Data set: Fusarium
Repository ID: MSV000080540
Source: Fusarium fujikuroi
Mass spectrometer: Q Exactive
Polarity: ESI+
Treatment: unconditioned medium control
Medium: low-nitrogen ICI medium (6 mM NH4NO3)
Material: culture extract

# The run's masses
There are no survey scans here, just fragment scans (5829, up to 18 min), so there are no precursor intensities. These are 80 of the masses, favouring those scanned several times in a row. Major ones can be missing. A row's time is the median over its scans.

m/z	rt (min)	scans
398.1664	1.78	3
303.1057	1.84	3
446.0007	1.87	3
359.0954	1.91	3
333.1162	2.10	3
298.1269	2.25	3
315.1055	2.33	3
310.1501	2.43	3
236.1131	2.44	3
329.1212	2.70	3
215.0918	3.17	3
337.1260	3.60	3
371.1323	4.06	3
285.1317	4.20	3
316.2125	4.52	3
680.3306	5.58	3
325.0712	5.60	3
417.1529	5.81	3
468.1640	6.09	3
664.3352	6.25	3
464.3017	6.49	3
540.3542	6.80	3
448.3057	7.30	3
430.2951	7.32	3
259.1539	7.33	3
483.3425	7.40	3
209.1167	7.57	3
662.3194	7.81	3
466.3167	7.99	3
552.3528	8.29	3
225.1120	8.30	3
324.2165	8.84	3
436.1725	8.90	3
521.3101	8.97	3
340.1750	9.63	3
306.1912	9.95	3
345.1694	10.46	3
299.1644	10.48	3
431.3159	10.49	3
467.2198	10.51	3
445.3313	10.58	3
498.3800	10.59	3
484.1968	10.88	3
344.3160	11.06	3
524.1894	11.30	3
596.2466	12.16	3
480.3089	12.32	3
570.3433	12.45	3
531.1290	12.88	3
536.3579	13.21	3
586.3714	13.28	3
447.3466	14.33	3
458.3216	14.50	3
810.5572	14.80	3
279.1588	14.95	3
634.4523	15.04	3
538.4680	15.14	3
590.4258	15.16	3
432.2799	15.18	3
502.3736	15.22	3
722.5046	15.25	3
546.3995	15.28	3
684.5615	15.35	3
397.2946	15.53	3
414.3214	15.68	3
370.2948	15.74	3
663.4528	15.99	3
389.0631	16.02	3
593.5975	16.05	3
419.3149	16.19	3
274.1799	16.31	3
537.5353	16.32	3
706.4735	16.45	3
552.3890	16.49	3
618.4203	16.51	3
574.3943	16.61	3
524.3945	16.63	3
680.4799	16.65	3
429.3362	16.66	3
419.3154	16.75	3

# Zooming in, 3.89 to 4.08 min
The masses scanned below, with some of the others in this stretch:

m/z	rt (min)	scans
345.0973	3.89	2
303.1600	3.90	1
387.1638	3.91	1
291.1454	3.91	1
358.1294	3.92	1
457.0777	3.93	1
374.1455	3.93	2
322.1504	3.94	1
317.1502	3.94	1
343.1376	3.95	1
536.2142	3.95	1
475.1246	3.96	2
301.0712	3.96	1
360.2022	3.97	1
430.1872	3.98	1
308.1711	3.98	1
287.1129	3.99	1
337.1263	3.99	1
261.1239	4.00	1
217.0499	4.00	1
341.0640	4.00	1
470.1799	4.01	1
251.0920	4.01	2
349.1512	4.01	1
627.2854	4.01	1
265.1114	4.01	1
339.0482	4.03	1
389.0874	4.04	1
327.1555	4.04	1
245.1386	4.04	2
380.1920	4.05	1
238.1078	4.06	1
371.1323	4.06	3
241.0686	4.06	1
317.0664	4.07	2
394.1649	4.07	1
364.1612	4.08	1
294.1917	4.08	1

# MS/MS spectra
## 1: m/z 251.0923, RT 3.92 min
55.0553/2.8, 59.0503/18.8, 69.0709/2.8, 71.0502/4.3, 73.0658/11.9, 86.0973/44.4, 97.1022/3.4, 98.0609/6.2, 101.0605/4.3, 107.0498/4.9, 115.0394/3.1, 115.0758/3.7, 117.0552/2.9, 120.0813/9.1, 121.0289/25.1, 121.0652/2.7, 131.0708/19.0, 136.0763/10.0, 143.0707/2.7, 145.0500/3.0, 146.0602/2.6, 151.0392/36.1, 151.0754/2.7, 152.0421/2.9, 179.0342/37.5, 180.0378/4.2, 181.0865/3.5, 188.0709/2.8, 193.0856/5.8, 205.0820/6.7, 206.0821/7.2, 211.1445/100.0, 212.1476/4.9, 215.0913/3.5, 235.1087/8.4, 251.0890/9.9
Fragments with one fitting formula: 131.0708 C6H11O3+, 120.0813 C8H10N+, 98.0609 C5H8NO+, 86.0973 C5H12N+, 73.0658 C4H9O+. No formula scored well. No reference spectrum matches.

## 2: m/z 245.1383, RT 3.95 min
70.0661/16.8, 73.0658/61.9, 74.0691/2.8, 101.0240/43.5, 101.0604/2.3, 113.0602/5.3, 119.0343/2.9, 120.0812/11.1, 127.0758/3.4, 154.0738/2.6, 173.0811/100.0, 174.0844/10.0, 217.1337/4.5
Fragments with one fitting formula: 120.0812 C8H10N+, 113.0602 C6H9O2+, 101.0240 C4H5O3+, 73.0658 C4H9O+, 70.0661 C4H8N+. No formula scored well. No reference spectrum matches.

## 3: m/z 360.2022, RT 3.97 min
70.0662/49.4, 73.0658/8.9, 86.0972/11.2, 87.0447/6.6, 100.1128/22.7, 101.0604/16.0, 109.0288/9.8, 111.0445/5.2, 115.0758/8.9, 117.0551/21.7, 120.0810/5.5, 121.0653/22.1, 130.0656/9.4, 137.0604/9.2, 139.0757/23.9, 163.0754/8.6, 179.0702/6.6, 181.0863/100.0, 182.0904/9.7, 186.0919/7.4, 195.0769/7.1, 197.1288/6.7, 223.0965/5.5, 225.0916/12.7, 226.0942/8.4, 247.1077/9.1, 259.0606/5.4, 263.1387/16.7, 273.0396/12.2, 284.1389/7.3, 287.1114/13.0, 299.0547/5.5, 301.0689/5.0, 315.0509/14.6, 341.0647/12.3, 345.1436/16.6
Fragments with one fitting formula: 130.0656 C9H8N+, 121.0653 C8H9O+, 120.0810 C8H10N+, 117.0551 C5H9O3+, 115.0758 C6H11O2+, 111.0445 C6H7O2+, 109.0288 C6H5O2+, 101.0604 C5H9O2+, 100.1128 C6H14N+, 87.0447 C4H7O2+, 86.0972 C5H12N+, 73.0658 C4H9O+. No formula scored well. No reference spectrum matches.

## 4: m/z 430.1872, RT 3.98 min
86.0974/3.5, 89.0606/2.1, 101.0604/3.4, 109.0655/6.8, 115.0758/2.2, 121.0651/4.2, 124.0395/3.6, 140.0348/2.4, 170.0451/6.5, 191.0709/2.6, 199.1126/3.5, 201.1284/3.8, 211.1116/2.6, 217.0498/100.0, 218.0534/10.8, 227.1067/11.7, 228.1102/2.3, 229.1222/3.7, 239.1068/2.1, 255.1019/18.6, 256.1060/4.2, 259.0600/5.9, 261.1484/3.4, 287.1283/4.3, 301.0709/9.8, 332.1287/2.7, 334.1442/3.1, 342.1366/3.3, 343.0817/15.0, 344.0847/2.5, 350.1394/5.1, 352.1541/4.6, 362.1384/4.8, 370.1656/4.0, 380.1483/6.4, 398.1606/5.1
Ion formula probably C23H28NO7+. A better scan would help confirm this.
Peak formulas, by exact mass: 109.0655: C7H9O+; 121.0651: C8H9O+; 170.0451: C7H8NO4+; 217.0498: C12H9O4+; 227.1067: C15H15O2+; 255.1019: C16H15O3+; 259.0600: C14H11O5+; 287.1283: C17H19O4+; 301.0709: C16H13O6+; 343.0817: C18H15O7+; 350.1394: C21H20NO4+; 352.1541: C21H22NO4+; 362.1384: C22H20NO4+; 398.1606: C22H24NO6+

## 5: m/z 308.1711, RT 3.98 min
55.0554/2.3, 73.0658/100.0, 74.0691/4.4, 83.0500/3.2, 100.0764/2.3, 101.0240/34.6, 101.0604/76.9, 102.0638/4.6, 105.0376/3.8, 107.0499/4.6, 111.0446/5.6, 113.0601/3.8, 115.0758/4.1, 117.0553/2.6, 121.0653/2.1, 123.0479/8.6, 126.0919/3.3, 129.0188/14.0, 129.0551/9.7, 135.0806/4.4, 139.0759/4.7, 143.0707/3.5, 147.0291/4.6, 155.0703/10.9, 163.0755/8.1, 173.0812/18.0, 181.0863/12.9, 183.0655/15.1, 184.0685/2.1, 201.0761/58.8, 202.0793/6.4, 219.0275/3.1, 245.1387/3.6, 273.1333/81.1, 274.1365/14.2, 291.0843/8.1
Ion formula probably C13H26NO7+.
Peak formulas, by exact mass: 73.0658: C4H9O+; 101.0240: C4H5O3+; 101.0604: C5H9O2+; 107.0499: C7H7O+; 111.0446: C6H7O2+; 115.0758: C6H11O2+; 129.0188: C5H5O4+; 129.0551: C6H9O3+; 135.0806: C9H11O+; 139.0759: C8H11O2+; 147.0291: C5H7O5+; 155.0703: C8H11O3+; 163.0755: C10H11O2+; 173.0812: C8H13O4+; 181.0863: C10H13O3+; 273.1333: C13H21O6+

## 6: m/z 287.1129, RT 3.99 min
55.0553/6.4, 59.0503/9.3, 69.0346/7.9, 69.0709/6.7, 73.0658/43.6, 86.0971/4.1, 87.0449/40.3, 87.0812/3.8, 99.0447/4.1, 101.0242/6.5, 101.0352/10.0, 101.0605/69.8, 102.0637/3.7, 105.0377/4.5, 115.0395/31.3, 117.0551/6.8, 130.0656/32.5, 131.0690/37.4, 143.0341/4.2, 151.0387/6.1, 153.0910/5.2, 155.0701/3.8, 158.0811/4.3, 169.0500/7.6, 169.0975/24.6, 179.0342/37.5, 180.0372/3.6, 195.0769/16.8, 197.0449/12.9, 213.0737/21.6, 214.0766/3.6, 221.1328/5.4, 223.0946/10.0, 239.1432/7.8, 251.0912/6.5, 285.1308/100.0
Ion formula probably C13H19O7+. A better scan would help confirm this.

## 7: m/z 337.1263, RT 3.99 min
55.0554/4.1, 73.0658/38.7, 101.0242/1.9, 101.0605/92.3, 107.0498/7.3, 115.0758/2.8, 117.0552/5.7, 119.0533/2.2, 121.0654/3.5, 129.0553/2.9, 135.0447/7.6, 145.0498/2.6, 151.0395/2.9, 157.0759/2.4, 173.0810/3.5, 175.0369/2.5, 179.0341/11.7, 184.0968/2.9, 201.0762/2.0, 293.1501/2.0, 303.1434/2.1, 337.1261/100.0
Fragments with one fitting formula: 117.0552 C5H9O3+, 107.0498 C7H7O+, 101.0605 C5H9O2+, 73.0658 C4H9O+. No formula scored well. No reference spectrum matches.

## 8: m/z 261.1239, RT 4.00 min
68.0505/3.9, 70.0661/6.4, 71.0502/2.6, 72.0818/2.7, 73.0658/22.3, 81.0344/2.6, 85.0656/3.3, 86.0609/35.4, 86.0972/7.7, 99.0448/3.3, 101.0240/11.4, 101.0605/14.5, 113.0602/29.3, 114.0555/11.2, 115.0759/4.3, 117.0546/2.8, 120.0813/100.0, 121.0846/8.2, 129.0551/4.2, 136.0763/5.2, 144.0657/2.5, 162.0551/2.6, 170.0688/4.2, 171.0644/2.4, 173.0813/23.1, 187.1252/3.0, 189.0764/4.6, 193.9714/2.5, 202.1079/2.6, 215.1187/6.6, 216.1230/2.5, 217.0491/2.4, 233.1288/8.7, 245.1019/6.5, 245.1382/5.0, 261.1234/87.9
C14H17N2O3+; most likely C14H16N2O3 as [M+H]+. No structure assigned. Class: Carboxylic acids and derivatives.
Peak formulas, by exact mass: 70.0661: C4H8N+; 73.0658: C4H9O+; 86.0609: C4H8NO+; 86.0972: C5H12N+; 101.0240: C4H5O3+; 101.0605: C5H9O2+; 113.0602: C6H9O2+; 114.0555: C5H8NO2+; 115.0759: C6H11O2+; 120.0813: C8H10N+; 129.0551: C6H9O3+; 136.0763: C8H10NO+; 215.1187: C13H15N2O+; 233.1288: C13H17N2O2+; 261.1234: C14H17N2O3+ precursor
Ranked candidates for C14H16N2O3 [M+H]+: cyclo(Phe-4-Hyp), O=C1C(Cc2ccccc2)N=C(O)C2CC(O)CN12 0.21; cyclo(-L-Phe-D-6-Hyp), O=C1C(Cc2ccccc2)N=C(O)C2(O)CCCN12 0.16; something else 0.63

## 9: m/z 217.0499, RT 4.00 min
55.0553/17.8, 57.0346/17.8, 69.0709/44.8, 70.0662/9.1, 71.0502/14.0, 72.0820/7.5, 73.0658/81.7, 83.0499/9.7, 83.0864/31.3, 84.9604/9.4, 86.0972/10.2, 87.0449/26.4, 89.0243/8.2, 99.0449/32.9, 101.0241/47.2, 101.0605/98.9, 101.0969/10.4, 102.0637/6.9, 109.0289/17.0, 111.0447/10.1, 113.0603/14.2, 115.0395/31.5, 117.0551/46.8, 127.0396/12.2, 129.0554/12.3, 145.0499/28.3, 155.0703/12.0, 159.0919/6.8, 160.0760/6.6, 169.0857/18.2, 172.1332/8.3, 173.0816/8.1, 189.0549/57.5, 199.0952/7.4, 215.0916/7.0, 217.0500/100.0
Losses from the precursor: CO to 189.0549. Fragments with one fitting formula: 129.0554 C6H9O3+, 111.0447 C6H7O2+, 109.0289 C6H5O2+, 101.0241 C4H5O3+, 99.0449 C5H7O2+, 89.0243 C3H5O3+, 87.0449 C4H7O2+, 73.0658 C4H9O+. No formula scored well. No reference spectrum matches.

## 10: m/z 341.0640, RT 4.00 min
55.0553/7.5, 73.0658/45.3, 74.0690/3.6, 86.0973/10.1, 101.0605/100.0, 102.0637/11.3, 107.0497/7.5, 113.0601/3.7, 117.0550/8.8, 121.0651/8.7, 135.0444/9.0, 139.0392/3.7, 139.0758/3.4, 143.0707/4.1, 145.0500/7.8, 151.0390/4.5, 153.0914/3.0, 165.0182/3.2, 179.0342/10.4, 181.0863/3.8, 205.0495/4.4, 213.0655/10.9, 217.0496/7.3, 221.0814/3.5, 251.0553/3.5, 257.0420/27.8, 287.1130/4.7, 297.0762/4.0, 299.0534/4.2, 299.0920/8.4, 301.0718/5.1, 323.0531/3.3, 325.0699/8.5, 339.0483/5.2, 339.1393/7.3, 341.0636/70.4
Fragments with one fitting formula: 121.0651 C8H9O+, 117.0550 C5H9O3+, 107.0497 C7H7O+, 101.0605 C5H9O2+, 86.0973 C5H12N+, 73.0658 C4H9O+. Candidate ion formulas, none certain: C10H17N2O9S+, score 0.37. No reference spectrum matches.

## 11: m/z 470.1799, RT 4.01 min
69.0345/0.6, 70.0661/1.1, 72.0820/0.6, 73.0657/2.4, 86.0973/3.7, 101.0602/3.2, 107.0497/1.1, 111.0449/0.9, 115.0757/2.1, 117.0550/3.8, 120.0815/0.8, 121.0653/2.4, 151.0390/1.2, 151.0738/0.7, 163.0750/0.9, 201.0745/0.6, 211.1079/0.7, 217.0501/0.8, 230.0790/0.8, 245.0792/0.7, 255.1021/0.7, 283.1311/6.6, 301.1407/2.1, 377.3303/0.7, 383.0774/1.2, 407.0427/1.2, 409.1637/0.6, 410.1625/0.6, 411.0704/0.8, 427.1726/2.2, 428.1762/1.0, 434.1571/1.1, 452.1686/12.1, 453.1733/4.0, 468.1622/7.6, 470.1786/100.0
Ion formula probably C23H29NNaO8+. Another ion of the same compound would help confirm this.
Peak formulas, by exact mass: 69.0345: C4H5O+; 70.0661: C4H8N+; 72.0820: C4H10N+; 73.0657: C4H9O+; 86.0973: C5H12N+; 101.0602: C5H9O2+; 107.0497: C7H7O+; 111.0449: C6H7O2+; 115.0757: C6H11O2+; 117.0550: C5H9O3+; 120.0815: C8H10N+; 121.0653: C8H9O+; 151.0390: C8H7O3+; 151.0738: C7H12NaO2+; 163.0750: C10H11O2+; 201.0745: C7H14NaO5+; 217.0501: C12H9O4+; 230.0790: C11H13NNaO3+; 245.0792: C12H14NaO4+; 255.1021: C16H15O3+; 283.1311: C16H20NaO3+; 301.1407: C16H22NaO4+; 409.1637: C22H26NaO6+; 410.1625: C23H24NO6+; 427.1726: C22H28NaO7+; 452.1686: C23H27NNaO7+; 470.1786: C23H29NNaO8+ precursor

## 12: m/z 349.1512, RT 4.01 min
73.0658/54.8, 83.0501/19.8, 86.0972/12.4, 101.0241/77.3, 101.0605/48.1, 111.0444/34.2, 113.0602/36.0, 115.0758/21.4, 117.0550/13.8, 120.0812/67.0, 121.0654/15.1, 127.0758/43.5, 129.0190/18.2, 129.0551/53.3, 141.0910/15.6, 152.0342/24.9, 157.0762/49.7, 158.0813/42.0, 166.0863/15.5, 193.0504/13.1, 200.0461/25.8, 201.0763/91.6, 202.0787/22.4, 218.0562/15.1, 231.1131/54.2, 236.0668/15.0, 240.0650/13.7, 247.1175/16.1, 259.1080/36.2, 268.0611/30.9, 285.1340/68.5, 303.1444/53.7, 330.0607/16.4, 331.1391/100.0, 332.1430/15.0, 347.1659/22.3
Fragments with one fitting formula: 157.0762 C10H9N2+, 129.0551 C6H9O3+, 129.0190 C5H5O4+, 127.0758 C7H11O2+, 121.0654 C8H9O+, 120.0812 C8H10N+, 117.0550 C5H9O3+, 115.0758 C6H11O2+, 113.0602 C6H9O2+, 111.0444 C6H7O2+, 101.0605 C5H9O2+, 101.0241 C4H5O3+, 86.0972 C5H12N+, 83.0501 C5H7O+. No formula scored well. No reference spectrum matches.

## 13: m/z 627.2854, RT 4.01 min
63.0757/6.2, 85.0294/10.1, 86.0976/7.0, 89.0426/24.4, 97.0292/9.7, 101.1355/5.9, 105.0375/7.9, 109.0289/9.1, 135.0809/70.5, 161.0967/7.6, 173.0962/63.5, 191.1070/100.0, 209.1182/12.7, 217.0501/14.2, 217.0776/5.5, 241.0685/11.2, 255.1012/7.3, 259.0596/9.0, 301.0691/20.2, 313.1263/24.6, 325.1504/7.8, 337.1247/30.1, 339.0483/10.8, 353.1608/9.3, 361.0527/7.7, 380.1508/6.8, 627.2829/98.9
Fragments with one fitting formula: 135.0809 C9H11O+, 109.0289 C6H5O2+, 97.0292 C5H5O2+, 85.0294 C4H5O2+. No formula scored well. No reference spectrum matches.

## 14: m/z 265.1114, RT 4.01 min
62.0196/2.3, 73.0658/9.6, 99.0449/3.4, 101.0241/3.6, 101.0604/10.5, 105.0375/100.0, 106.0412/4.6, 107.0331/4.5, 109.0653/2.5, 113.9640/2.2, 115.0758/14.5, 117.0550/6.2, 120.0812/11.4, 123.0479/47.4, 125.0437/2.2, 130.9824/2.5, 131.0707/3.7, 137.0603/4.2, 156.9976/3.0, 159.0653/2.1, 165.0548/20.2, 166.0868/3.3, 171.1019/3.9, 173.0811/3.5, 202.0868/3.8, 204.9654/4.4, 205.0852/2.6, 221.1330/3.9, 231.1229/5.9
Fragments with one fitting formula: 120.0812 C8H10N+, 117.0550 C5H9O3+, 115.0758 C6H11O2+, 101.0604 C5H9O2+, 73.0658 C4H9O+. Candidate ion formulas, none certain: C11H21O5S+, score 0.12. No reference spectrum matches.

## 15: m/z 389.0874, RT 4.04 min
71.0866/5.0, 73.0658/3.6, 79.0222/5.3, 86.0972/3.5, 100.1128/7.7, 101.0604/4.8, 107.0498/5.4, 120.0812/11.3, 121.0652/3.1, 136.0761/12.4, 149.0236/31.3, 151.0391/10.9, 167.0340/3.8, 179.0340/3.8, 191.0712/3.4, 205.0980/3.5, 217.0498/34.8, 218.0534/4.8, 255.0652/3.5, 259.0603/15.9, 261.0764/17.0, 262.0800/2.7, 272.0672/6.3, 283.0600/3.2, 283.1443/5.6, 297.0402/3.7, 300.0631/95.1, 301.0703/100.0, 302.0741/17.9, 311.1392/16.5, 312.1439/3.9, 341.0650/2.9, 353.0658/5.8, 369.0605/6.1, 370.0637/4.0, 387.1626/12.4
Fragments with one fitting formula: 136.0761 C8H10NO+, 120.0812 C8H10N+, 107.0498 C7H7O+, 100.1128 C6H14N+. Candidate ion formulas, none certain: C17H17ClF3N2O3+, score 0.30. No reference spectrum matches.

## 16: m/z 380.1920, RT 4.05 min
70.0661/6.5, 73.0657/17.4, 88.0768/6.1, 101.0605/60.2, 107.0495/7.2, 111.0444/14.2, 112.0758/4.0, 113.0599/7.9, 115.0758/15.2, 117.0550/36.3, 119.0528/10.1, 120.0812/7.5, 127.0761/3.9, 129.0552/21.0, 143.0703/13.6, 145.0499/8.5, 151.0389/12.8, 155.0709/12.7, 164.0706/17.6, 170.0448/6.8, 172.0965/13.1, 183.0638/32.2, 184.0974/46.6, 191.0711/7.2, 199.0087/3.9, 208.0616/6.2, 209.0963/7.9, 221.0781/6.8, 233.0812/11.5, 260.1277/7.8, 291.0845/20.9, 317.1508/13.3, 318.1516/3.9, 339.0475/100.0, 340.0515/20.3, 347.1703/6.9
Ion formula probably C16H30NO9+. A better scan would help confirm this.
Peak formulas, by exact mass: 73.0657: C4H9O+; 101.0605: C5H9O2+; 107.0495: C7H7O+; 111.0444: C6H7O2+; 113.0599: C6H9O2+; 115.0758: C6H11O2+; 117.0550: C5H9O3+; 129.0552: C6H9O3+; 143.0703: C7H11O3+; 145.0499: C6H9O4+; 151.0389: C8H7O3+; 155.0709: C8H11O3+; 164.0706: C9H10NO2+; 170.0448: C7H8NO4+; 172.0965: C8H14NO3+; 184.0974: C9H14NO3+; 191.0711: C11H11O3+; 208.0616: C10H10NO4+; 209.0963: C15H13O+; 233.0812: C13H13O4+; 260.1277: C15H18NO3+

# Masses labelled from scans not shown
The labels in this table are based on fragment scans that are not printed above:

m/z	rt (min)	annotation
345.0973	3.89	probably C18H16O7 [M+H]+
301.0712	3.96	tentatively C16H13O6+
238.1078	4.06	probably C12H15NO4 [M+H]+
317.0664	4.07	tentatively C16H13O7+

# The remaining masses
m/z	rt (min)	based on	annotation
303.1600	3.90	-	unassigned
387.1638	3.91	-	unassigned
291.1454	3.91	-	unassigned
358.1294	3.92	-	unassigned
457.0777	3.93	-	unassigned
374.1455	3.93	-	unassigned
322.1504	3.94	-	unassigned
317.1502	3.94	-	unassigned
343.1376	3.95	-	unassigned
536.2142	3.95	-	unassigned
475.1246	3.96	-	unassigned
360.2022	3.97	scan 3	unassigned
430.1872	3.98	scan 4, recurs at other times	tentatively C23H28NO7+ (perhaps background, or a peak's tail)
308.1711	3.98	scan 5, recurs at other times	tentatively C13H26NO7+ (perhaps background, or a peak's tail)
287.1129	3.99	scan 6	tentatively C13H19O7+
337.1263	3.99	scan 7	unassigned
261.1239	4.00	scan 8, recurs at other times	probably C14H16N2O3 [M+H]+ (perhaps background, or a peak's tail)
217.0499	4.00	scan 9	unassigned
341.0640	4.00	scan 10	unassigned
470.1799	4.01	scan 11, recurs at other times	tentatively C23H29NNaO8+ (perhaps background, or a peak's tail)
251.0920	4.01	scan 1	unassigned
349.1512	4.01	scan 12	unassigned
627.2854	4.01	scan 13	unassigned
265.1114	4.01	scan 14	unassigned
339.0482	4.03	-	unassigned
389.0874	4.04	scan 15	unassigned
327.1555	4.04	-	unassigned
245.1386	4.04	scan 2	unassigned
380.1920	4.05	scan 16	tentatively C16H30NO9+
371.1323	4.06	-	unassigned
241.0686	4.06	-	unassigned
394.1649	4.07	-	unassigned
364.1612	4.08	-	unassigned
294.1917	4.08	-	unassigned